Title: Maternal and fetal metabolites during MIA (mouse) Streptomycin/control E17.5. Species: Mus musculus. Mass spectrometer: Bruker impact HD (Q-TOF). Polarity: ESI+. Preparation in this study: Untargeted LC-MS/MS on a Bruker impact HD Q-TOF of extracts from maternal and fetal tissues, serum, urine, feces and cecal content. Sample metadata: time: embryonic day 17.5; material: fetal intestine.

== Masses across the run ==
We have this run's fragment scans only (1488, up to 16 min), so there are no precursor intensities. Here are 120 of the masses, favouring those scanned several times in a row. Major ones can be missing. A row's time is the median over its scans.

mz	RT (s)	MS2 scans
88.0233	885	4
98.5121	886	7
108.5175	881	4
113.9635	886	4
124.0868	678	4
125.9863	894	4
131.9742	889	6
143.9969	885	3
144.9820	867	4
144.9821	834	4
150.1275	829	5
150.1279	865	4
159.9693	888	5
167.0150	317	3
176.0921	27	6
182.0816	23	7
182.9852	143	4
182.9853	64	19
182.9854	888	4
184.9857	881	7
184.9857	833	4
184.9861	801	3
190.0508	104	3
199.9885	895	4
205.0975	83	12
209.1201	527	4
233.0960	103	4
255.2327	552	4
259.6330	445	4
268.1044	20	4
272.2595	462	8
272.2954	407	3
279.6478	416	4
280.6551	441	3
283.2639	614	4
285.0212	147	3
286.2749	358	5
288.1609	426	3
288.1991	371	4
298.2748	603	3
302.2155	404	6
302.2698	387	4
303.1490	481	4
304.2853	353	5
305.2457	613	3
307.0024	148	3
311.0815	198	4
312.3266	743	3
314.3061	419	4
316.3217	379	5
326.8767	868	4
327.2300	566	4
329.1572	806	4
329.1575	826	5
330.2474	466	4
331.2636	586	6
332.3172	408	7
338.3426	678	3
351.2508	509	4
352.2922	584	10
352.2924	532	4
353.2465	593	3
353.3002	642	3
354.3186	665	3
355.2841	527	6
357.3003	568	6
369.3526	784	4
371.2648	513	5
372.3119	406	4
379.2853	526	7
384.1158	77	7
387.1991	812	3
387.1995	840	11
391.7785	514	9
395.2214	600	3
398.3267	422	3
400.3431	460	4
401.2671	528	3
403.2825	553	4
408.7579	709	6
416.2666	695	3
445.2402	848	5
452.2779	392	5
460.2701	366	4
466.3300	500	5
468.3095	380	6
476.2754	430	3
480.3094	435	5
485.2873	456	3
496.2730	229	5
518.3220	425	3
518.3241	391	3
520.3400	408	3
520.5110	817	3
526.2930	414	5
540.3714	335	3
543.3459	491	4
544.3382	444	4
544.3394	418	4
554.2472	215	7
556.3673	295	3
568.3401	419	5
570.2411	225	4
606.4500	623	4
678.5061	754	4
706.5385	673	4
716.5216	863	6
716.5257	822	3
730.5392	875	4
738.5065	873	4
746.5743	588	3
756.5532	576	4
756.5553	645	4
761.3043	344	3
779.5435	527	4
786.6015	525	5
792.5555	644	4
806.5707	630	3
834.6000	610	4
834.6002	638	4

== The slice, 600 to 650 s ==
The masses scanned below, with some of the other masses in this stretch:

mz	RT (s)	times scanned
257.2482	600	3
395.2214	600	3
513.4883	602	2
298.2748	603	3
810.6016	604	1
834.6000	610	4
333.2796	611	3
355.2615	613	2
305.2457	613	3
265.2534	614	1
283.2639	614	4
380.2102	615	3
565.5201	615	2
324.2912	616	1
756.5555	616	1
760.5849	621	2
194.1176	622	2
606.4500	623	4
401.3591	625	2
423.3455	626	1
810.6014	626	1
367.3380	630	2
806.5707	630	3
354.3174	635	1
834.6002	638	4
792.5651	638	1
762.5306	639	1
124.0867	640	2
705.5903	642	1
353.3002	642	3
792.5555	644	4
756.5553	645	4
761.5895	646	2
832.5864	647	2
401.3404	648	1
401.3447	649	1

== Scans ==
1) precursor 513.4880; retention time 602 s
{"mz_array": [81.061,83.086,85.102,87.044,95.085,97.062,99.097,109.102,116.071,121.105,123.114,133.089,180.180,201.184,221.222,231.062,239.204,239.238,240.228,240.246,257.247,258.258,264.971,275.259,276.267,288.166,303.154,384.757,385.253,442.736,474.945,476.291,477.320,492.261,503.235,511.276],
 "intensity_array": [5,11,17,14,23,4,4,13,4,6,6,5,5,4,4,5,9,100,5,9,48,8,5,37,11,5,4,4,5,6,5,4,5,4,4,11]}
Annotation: Ion formula C32H65O4+; adduct and structure open.

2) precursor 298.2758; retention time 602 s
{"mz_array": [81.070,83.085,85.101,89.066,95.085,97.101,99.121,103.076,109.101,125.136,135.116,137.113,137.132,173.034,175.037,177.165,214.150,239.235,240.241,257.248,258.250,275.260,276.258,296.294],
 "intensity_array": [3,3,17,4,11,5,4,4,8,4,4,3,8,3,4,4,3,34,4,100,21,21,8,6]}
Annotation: Ion formula C18H36NO2+; adduct and structure open. Confidence 0.95.
Peaks: m/z 85.101 C6H13+; m/z 95.085 C7H11+; m/z 97.101 C7H13+; m/z 103.076 C5H11O2+; m/z 109.101 C8H13+; m/z 135.116 C10H15+; m/z 137.132 C10H17+; m/z 257.248 C16H33O2+ (loss of C2H3N)

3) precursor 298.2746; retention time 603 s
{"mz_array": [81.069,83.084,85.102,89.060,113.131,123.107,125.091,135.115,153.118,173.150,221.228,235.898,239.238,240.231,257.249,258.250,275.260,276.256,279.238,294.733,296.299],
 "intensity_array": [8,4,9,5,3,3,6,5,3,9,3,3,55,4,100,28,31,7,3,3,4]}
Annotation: Best ion formula, uncertain: C18H36NO2+. A better scan would help confirm this.

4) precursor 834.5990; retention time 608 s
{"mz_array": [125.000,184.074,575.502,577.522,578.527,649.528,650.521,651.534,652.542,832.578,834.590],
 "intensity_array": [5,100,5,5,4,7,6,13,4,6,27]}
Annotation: Lipid: PC 40:6 (C48H84NO8P, [M+H]+). Sum composition; the individual chains are not resolved.
Peaks: m/z 125.000 C2H6O4P+; m/z 184.074 C5H15NO4P+; m/z 575.502 C37H67O4+

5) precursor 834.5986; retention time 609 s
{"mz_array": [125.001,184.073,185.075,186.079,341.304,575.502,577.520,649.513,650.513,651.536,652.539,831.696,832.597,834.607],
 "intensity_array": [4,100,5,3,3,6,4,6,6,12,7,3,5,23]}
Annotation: Fragments are those of a phosphatidylcholine. Mass fits PC 40:6, C48H84NO8P, as [M+H]+.
Peaks: m/z 184.073 C5H15NO4P+; m/z 575.502 C37H67O4+; m/z 577.520 C37H69O4+; m/z 651.536 C43H71O4+; m/z 834.607 precursor

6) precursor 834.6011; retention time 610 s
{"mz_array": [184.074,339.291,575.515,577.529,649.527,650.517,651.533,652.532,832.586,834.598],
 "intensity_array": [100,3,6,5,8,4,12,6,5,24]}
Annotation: Level 3: PC 40:6 | C48H84NO8P | [M+H]+.
Peaks: m/z 184.074 C5H15NO4P+; m/z 575.515 C34H72O4P+; m/z 652.532 C42H70NO4+; m/z 834.598 precursor

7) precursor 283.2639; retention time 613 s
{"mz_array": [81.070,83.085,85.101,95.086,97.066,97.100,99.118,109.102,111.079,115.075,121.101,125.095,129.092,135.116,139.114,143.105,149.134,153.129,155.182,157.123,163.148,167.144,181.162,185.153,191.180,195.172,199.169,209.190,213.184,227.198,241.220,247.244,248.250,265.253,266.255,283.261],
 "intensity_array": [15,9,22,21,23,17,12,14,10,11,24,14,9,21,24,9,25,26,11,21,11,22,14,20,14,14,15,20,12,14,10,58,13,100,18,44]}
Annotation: Ion formula C18H35O2+; adduct and structure open. Confidence 1.00.
Peaks: m/z 81.070 C6H9+; m/z 83.085 C6H11+; m/z 85.101 C6H13+; m/z 95.086 C7H11+; m/z 97.066 C6H9O+; m/z 97.100 C7H13+; m/z 109.102 C8H13+; m/z 115.075 C6H11O2+; m/z 121.101 C9H13+; m/z 125.095 C8H13O+; m/z 129.092 C7H13O2+; m/z 135.116 C10H15+; m/z 167.144 C11H19O+; m/z 185.153 C11H21O2+ (loss of C7H14); m/z 199.169 C12H23O2+ (loss of C6H12); m/z 209.190 C14H25O+ (loss of C4H10O); m/z 213.184 C13H25O2+ (loss of C5H10); m/z 265.253 C18H33O+ (loss of H2O); m/z 283.261 precursor

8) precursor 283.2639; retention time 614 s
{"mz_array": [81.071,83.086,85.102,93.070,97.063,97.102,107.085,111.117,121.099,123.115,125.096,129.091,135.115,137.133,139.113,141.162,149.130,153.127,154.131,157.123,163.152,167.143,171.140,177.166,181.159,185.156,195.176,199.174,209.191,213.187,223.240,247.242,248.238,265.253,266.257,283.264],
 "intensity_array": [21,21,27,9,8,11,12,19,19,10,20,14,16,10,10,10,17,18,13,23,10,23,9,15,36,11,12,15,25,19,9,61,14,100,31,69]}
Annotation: Ion formula C18H35O2+; adduct and structure open. Confidence 1.00.
Peaks: m/z 83.086 C6H11+; m/z 85.102 C6H13+; m/z 93.070 C7H9+; m/z 97.102 C7H13+; m/z 107.085 C8H11+; m/z 111.117 C8H15+; m/z 125.096 C8H13O+; m/z 129.091 C7H13O2+; m/z 137.133 C10H17+; m/z 139.113 C9H15O+; m/z 153.127 C10H17O+; m/z 167.143 C11H19O+; m/z 181.159 C12H21O+; m/z 247.242 C18H31+ (loss of 2 H2O); m/z 265.253 C18H33O+ (loss of H2O); m/z 283.264 precursor

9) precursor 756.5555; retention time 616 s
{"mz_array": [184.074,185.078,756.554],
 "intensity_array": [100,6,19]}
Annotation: Fragments are those of a phosphatidylcholine. Mass fits PC 34:3, C42H78NO8P, as [M+H]+. Sum composition; the individual chains are not resolved.
Peaks: m/z 184.074 C5H15NO4P+; m/z 756.554 precursor

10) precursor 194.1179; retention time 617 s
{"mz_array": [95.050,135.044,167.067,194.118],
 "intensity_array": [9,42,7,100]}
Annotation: Ion formula C11H16NO2+; adduct and structure open. Confidence 0.99.
Peaks: m/z 95.050 C6H7O+ (loss of C5H9NO); m/z 135.044 C8H7O2+ (loss of C3H9N); m/z 194.118 precursor

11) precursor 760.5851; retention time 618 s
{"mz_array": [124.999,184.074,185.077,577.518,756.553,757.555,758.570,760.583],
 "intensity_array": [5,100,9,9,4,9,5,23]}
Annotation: PC 34:1, C42H82NO8P, [M+H]+; phosphatidylcholine by its class-specific fragments.
Peaks: m/z 124.999 C2H6O4P+; m/z 184.074 C5H15NO4P+; m/z 577.518 C37H69O4+; m/z 760.583 precursor

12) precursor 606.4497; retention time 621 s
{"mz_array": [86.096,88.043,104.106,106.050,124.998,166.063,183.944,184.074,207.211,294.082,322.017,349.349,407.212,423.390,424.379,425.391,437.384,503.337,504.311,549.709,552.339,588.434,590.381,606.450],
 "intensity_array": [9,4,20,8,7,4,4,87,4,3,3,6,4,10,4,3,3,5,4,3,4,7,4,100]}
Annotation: LPC 24:1, C32H64NO7P, [M+H]+; lysophosphatidylcholine by its class-specific fragments. Double-bond position and branching are not determined.
Peaks: m/z 86.096 C5H12N+; m/z 106.050 C3H8NO3+; m/z 166.063 C5H13NO3P+; m/z 207.211 C15H27+; m/z 424.379 C26H50NO3+; m/z 606.450 precursor

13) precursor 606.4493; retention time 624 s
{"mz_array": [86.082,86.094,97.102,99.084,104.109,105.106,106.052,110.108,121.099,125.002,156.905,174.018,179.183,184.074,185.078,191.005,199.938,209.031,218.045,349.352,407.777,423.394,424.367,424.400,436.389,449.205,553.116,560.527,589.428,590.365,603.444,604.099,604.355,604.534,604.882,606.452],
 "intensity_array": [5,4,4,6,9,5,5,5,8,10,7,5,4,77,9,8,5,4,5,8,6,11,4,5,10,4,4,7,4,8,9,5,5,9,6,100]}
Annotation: Ion formula C32H65NO7P+; adduct and structure open.

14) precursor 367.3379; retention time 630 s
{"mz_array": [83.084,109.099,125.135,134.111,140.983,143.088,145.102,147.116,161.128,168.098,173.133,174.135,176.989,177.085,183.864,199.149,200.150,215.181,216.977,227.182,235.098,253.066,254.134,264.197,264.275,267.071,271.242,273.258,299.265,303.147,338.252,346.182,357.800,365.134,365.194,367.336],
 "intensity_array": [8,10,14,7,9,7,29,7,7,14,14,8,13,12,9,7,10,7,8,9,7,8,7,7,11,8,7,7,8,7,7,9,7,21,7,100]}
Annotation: By mass alone: 161.128 C7H17N2O2+.

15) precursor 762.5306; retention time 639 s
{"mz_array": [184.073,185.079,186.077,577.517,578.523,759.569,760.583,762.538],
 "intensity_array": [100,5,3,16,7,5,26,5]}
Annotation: Ion C40H77NO10P+, likely [M+H]+ of C40H76NO10P; structure open. Confidence 0.95. Class: Glycerophospholipids.
Peaks: m/z 184.073 C5H15NO4P+; m/z 577.517 C37H69O4+

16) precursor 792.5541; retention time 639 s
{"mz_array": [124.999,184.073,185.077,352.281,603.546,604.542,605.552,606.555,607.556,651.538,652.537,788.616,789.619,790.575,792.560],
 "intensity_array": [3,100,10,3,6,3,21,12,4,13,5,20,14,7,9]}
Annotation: Ion formula C45H79NO8P+; adduct and structure open. Confidence 0.97. Class: Glycerophospholipids.
Peaks: m/z 184.073 C5H15NO4P+; m/z 792.560 precursor

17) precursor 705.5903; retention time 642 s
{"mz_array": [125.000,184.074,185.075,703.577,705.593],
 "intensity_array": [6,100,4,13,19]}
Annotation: Fragments are those of a sphingomyelin. Mass fits SM 34:0;O2, C39H81N2O6P, as [M+H]+.
Peaks: m/z 125.000 C2H6O4P+; m/z 184.074 C5H15NO4P+; m/z 705.593 precursor

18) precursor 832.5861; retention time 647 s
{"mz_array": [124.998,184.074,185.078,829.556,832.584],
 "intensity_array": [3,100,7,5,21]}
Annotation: [M+H]+ of PC 40:7, C48H82NO8P (rule-based lipid annotation).
Peaks: m/z 184.074 C5H15NO4P+; m/z 832.584 precursor

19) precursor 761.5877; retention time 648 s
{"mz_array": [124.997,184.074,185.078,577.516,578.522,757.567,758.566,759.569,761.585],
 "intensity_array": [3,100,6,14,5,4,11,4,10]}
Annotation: Likely the lipid PC 34:1 (C42H82NO8P, [M+H]+). What was isolated is the M+1 isotope of that ion. Confidence 0.82.

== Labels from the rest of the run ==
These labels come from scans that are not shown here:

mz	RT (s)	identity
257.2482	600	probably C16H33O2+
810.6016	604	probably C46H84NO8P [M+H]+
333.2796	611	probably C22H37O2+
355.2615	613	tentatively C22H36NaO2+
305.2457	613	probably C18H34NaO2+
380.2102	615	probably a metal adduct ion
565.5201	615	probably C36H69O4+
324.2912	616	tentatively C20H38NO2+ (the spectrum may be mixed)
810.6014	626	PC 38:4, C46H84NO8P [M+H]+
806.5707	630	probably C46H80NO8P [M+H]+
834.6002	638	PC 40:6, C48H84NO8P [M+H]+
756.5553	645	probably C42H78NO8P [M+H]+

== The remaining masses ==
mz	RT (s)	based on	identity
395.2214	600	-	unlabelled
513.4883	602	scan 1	probably C32H65O4+
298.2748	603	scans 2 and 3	C18H36NO2+
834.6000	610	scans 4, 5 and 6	PC 40:6, C48H84NO8P [M+H]+
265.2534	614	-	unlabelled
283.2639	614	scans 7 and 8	C18H35O2+
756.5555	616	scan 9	PC 34:3, C42H78NO8P [M+H]+
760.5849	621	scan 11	PC 34:1, C42H82NO8P [M+H]+
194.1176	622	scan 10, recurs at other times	C11H16NO2+ (perhaps background, or a peak's tail)
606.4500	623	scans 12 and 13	LPC 24:1, C32H64NO7P [M+H]+
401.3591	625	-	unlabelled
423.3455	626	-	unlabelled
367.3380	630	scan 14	unlabelled
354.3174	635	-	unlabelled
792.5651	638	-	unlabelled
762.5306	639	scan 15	probably C40H76NO10P [M+H]+
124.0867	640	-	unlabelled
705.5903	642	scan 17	SM 34:0;O2, C39H81N2O6P [M+H]+
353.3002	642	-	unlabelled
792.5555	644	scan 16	C45H79NO8P+
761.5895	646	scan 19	perhaps an isotope peak of C42H83NO8P+
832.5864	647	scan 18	PC 40:7, C48H82NO8P [M+H]+
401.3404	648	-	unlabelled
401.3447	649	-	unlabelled